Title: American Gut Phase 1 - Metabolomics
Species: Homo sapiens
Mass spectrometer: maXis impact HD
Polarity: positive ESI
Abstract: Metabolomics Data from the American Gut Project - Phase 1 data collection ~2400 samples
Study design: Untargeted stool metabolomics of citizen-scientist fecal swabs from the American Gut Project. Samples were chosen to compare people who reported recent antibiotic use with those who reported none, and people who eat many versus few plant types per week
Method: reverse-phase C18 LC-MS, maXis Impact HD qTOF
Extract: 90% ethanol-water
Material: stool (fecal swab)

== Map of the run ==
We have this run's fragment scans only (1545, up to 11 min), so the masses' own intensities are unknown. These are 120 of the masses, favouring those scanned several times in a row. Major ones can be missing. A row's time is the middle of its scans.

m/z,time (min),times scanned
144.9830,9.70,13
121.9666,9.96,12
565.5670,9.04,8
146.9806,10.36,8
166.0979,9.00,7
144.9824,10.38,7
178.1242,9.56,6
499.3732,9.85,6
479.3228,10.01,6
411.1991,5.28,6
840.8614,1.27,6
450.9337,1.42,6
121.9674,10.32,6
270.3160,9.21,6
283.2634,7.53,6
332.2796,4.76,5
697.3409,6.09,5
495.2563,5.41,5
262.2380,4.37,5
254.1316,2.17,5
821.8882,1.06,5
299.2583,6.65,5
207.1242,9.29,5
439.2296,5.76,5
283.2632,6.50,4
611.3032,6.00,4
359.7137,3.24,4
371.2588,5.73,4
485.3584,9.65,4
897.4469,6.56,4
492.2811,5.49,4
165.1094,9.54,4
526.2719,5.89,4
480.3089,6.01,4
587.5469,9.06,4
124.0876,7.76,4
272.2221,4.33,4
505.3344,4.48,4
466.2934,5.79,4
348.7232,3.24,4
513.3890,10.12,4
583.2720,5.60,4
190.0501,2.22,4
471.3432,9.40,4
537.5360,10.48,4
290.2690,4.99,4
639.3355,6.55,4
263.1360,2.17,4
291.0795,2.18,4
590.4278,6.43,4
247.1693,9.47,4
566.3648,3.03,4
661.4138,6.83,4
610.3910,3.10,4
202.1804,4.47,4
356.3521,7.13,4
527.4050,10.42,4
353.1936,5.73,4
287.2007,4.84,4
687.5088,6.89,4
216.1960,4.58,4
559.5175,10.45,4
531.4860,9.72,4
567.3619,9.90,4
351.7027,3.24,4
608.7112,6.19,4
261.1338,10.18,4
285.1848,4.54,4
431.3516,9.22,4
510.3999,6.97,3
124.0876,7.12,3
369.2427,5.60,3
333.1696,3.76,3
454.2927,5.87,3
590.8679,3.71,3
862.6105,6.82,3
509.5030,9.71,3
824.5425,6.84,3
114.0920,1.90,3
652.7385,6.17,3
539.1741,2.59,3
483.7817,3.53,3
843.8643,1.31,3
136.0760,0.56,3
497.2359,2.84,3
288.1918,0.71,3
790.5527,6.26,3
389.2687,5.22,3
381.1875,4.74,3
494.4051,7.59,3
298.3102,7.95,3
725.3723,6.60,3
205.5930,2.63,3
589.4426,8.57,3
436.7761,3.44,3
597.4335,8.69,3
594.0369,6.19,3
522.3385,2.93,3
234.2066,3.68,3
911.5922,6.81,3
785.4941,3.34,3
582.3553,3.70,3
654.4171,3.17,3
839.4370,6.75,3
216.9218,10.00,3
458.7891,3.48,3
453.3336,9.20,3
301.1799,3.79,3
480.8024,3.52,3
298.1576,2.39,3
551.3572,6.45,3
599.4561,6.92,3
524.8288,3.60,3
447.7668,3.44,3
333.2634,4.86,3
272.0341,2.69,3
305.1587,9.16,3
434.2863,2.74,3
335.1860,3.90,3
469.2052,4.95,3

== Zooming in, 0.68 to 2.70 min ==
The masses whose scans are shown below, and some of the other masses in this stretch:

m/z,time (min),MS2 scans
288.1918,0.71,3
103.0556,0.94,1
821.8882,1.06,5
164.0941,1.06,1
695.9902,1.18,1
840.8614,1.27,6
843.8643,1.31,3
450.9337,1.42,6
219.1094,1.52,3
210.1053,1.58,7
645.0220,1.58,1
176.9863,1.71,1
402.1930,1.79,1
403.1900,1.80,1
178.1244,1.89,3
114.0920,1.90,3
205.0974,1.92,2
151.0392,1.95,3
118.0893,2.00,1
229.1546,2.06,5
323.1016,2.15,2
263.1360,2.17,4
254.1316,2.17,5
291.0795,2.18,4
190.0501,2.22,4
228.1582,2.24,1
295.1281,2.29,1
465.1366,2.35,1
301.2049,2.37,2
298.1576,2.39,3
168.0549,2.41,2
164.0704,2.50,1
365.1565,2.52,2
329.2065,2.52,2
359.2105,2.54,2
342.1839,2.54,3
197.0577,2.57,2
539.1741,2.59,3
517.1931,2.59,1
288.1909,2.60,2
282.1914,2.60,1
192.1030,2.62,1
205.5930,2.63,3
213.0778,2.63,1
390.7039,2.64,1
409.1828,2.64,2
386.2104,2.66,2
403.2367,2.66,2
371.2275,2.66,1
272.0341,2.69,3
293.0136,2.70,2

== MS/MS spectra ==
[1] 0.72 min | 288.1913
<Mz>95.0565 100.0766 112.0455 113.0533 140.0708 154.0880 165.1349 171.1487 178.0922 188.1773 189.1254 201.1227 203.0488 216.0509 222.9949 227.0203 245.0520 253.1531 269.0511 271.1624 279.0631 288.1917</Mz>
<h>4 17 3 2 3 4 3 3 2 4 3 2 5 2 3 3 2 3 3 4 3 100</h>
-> Ion formula probably C13H26N3O4+.

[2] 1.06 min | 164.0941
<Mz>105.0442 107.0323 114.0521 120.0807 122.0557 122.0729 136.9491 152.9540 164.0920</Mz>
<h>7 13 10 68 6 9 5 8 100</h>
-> Small ions: 120.0807 C8H10N+, 105.0442 C6H5N2+.

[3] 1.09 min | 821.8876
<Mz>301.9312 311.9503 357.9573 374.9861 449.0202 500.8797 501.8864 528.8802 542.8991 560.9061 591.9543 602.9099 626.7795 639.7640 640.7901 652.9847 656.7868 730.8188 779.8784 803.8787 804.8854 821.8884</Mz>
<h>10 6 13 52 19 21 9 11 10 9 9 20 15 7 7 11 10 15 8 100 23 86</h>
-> Formula C19H26I3N3O9, ion [M+H]+. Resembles Iohexol (CC(=O)N(CC(O)CO)c1c(I)c(C(=O)NCC(O)CO)c(I)c(C(=O)NCC(O)CO)c1I) but not peak for peak; possibly an isomer. Class: Benzene and substituted derivatives.

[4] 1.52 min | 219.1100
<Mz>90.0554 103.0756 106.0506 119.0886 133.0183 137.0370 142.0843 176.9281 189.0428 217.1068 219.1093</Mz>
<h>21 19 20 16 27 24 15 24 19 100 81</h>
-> Small ions: 106.0506 C3H8NO3+, 103.0756 C5H11O2+, 90.0554 C3H8NO2+.

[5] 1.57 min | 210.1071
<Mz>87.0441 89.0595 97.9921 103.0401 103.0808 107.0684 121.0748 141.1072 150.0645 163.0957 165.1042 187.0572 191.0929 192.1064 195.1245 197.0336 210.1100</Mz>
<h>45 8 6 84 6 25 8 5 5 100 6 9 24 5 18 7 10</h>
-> Not annotated.

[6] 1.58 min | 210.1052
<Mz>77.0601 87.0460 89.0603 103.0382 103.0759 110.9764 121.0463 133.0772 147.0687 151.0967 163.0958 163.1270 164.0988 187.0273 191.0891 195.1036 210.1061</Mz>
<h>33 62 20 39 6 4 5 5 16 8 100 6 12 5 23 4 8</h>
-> No annotation.

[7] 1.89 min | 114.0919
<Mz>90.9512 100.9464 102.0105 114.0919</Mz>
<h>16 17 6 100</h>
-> Ion formula probably C6H12NO+.

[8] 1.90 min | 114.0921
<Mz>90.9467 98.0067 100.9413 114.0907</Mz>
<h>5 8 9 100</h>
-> Ion formula probably C6H12NO+. This scan alone may not settle the call.

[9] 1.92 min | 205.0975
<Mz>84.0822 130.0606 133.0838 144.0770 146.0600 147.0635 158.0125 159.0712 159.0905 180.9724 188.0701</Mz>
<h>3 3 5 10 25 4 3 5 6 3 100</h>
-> Likely Tryptophan, NC(Cc1c[nH]c2ccccc12)C(=O)O (C11H12N2O2, [M+H]+). Estimated probability 0.82. Likely class: Indoles and derivatives.
Chance of each structure for C11H12N2O2 [M+H]+: Tryptophan, NC(Cc1c[nH]c2ccccc12)C(=O)O, p=0.82 | something else, p=0.18
Peaks: 146.0600 C9H8NO+ loss of C2H5NO | 159.0905 C10H11N2+ tryptophan immonium | 188.0701 C11H10NO2+ loss of NH3

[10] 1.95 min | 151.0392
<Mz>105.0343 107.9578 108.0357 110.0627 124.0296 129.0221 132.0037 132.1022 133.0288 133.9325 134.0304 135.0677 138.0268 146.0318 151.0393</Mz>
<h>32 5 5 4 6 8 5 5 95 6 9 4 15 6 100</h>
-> Likely formula C8H6O3 ([M+H]+, ion C8H7O3+). This scan alone may not settle the call. Estimated probability 0.73.
Peaks: 133.0288 C8H5O2+ loss of H2O | 151.0393 C8H7O3+ (precursor)

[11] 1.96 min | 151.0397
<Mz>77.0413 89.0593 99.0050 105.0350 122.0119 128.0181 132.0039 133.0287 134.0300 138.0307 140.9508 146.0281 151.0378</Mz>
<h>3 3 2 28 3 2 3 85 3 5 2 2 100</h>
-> Likely formula C8H6O3 ([M+H]+, ion C8H7O3+). Estimated probability 0.97.
Chance of each structure for C8H6O3 [M+H]+: 2-carboxybenzaldehyde, O=Cc1ccccc1C(=O)O, p=0.16 | 3-hydroxyisobenzofuran-1(3H)-one, O=C1OC(O)c2ccccc21, p=0.11 | 4-Carboxybenzaldehyde, O=Cc1ccc(C(=O)O)cc1, p=0.06 | 1H-2,3-benzodioxin-4-one, O=C1OOCc2ccccc21, p=0.06 | 3-formylbenzoic acid, O=Cc1cccc(C(=O)O)c1, p=0.04 | something else, p=0.57
Peaks: 133.0287 C8H5O2+ loss of H2O | 151.0378 C8H7O3+ (precursor)

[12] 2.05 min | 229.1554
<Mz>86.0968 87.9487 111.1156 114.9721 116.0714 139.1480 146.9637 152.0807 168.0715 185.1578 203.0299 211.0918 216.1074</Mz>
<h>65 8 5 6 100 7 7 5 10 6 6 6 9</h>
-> Small ions: 139.1480 C10H19+, 111.1156 C8H15+, 86.0968 C5H12N+.

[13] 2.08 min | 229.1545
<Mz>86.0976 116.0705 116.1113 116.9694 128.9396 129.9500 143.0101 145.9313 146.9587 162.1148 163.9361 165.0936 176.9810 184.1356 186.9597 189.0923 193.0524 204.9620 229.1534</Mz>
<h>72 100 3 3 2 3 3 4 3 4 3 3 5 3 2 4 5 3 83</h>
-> Likely formula C11H20N2O3 ([M+H]+, ion C11H21N2O3+). Estimated probability 0.93. Likely class: Carboxylic acids and derivatives. This scan alone may not settle the call.
Chance of each structure for C11H20N2O3 [M+H]+: H-Ile-Pro-OH, CCC(C)C(N)C(=O)N1CCCC1C(=O)O, p=0.17 | Leucylproline, CC(C)CC(N)C(=O)N1CCCC1C(=O)O, p=0.13 | something else, p=0.70
Peaks: 116.0705 C5H10NO2+ loss of C6H11NO | 229.1534 C11H21N2O3+ (precursor)

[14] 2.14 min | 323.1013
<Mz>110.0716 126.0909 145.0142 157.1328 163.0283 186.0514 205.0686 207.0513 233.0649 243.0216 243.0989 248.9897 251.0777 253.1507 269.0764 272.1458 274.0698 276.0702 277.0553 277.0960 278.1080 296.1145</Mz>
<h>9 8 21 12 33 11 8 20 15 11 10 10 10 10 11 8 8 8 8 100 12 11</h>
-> Ion formula probably C18H15N2O4+. This scan alone may not settle the call. Estimated probability 0.70.
Peaks: 207.0513 C10H9NO4+• | 277.0960 C17H13N2O2+ loss of CH2O2

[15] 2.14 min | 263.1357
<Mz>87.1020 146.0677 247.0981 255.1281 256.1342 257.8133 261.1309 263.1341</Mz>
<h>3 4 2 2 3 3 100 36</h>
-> Ion formula probably C12H20N2NaO3+. This ion alone may not settle the call.

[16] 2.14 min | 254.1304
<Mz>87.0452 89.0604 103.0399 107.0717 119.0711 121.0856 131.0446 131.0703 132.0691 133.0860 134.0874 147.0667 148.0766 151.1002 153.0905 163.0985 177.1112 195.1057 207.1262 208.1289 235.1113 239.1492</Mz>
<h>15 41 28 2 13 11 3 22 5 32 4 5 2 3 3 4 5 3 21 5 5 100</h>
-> Unknown.

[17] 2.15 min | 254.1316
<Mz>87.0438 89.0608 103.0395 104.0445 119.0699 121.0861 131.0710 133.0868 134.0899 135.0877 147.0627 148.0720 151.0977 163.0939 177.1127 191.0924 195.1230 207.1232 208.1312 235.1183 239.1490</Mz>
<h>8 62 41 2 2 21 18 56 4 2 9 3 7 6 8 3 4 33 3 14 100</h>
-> Unassigned.

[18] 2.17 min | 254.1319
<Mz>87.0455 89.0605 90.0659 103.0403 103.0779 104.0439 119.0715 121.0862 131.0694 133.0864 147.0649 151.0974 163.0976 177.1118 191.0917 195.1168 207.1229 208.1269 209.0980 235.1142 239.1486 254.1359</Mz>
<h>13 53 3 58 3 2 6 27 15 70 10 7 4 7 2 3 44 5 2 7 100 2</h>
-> Unassigned.

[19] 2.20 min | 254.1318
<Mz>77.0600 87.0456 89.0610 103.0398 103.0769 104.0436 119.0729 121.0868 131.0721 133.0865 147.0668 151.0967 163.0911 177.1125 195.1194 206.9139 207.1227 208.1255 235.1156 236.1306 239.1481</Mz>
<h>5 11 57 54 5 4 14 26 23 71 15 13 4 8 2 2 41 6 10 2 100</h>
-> Unassigned.

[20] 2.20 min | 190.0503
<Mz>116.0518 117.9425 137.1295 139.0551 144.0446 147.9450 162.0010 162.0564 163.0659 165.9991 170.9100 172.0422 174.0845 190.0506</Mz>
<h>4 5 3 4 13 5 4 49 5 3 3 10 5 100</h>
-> Composition C10H8NO3+; not identified further. This scan alone may not settle the call.

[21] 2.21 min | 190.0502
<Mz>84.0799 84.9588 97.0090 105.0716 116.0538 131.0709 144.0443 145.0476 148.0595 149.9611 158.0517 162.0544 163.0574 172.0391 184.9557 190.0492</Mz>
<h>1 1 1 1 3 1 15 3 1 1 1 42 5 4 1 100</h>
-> Tentatively Kynurenic acid, O=C(O)c1cc(=O)c2ccccc2[nH]1 (C10H7NO3, [M+H]+). This scan alone may not settle the call. Estimated probability 0.54.
Chance of each structure for C10H7NO3 [M+H]+: Kynurenic acid, O=C(O)c1cc(=O)c2ccccc2[nH]1, p=0.54 | 8-hydroxy-2-quinolinecarboxylic acid, O=C(O)c1ccc2cccc(O)c2n1, p=0.10 | something else, p=0.36
Peaks: 144.0443 C9H6NO+ loss of CH2O2 | 162.0544 C9H8NO2+ loss of CO | 172.0391 C10H6NO2+ loss of H2O | 190.0492 C10H8NO3+ (precursor)

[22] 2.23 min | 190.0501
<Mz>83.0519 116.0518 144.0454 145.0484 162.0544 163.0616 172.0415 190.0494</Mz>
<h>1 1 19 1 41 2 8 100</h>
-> Likely formula C10H7NO3 ([M+H]+, ion C10H8NO3+). This scan alone may not settle the call. Estimated probability 0.92.
Chance of each structure for C10H7NO3 [M+H]+: Kynurenic acid, O=C(O)c1cc(=O)c2ccccc2[nH]1, p=0.28 | 8-hydroxy-2-quinolinecarboxylic acid, O=C(O)c1ccc2cccc(O)c2n1, p=0.08 | something else, p=0.64
Peaks: 162.0544 C9H8NO2+ loss of CO | 190.0494 C10H8NO3+ (precursor)

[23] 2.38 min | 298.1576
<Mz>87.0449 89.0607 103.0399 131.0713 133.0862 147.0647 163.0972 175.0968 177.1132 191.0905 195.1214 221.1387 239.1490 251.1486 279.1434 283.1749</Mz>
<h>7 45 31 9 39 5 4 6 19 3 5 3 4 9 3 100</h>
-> Small ions: 87.0449 C4H7O2+.

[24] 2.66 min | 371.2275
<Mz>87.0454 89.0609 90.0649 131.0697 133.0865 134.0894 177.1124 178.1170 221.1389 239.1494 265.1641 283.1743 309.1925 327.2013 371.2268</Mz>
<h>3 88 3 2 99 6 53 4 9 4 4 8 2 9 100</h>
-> [M+H]+ of C16H34O9: Octaethylene glycol, OCCOCCOCCOCCOCCOCCOCCOCCO. Estimated probability 0.90. Likely class: Organooxygen compounds.
Chance of each structure for C16H34O9 [M+H]+: Octaethylene glycol, OCCOCCOCCOCCOCCOCCOCCOCCO, p=0.90 | something else, p=0.10
Peaks: 177.1124 C8H17O4+ (*CCOCCOCCOCCO) | 221.1389 C10H21O5+ (*CCOCCOCCOCCOCCO) | 265.1641 C12H25O6+ (*CCOCCOCCOCCOCCOCCO) | 283.1743 C12H27O7+ (*OCCOCCOCCOCCOCCOCCO) | 327.2013 C14H31O8+ loss of C2H4O | 371.2268 C16H35O9+ (precursor)

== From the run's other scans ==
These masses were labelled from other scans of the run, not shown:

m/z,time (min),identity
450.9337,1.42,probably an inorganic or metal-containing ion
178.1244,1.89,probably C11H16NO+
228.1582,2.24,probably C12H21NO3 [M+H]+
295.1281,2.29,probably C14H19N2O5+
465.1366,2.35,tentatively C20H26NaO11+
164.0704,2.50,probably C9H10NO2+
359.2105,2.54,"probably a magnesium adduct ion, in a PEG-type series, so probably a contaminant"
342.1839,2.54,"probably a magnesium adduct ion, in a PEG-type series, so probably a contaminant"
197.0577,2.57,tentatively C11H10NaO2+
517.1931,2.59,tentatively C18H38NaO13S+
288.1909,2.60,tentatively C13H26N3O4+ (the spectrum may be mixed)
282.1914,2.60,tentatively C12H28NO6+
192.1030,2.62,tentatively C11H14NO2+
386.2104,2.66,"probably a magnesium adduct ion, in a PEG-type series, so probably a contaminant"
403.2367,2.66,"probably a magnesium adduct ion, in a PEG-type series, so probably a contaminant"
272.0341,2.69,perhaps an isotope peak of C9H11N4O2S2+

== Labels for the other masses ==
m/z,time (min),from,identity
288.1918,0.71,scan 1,tentatively C13H26N3O4+
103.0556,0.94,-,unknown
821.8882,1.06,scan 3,"tentatively Iohexol or an isomer, C19H26I3N3O9 [M+H]+"
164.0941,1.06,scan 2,unknown
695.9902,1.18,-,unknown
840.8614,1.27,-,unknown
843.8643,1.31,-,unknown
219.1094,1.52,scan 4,unknown
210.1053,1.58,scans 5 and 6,unknown
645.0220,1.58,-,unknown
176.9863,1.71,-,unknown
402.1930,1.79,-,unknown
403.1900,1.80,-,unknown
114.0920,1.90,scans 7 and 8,tentatively C6H12NO+
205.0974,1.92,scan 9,"likely Tryptophan, C11H12N2O2 [M+H]+"
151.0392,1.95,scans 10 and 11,probably C8H6O3 [M+H]+
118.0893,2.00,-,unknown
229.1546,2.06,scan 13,probably C11H20N2O3 [M+H]+
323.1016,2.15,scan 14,tentatively C18H15N2O4+
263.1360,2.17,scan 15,tentatively C12H20N2NaO3+
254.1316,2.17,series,"likely a PEG-type polymer or detergent, in a series with steps of C2H4O"
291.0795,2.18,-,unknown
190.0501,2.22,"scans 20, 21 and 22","tentatively Kynurenic acid, C10H7NO3 [M+H]+"
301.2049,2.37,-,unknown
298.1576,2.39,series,"likely a PEG-type polymer or detergent, in a series with steps of C2H4O"
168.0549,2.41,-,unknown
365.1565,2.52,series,"likely a PEG-type polymer or detergent, in a series with steps of C2H4O"
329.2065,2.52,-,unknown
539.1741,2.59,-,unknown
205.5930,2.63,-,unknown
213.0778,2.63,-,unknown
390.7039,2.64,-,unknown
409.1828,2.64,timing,"probably [M+K]+ of the molecule that gives 371.2275 (Octaethylene glycol), usually a lab contaminant"
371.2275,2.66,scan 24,"Octaethylene glycol, C16H34O9 [M+H]+, usually a lab contaminant"
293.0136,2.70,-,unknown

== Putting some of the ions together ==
- At 2.66 min, 2 masses probably come from one molecule, Octaethylene glycol (C16H34O9), usually a lab contaminant: 371.2275 [M+H]+ and 409.1828 [M+K]+.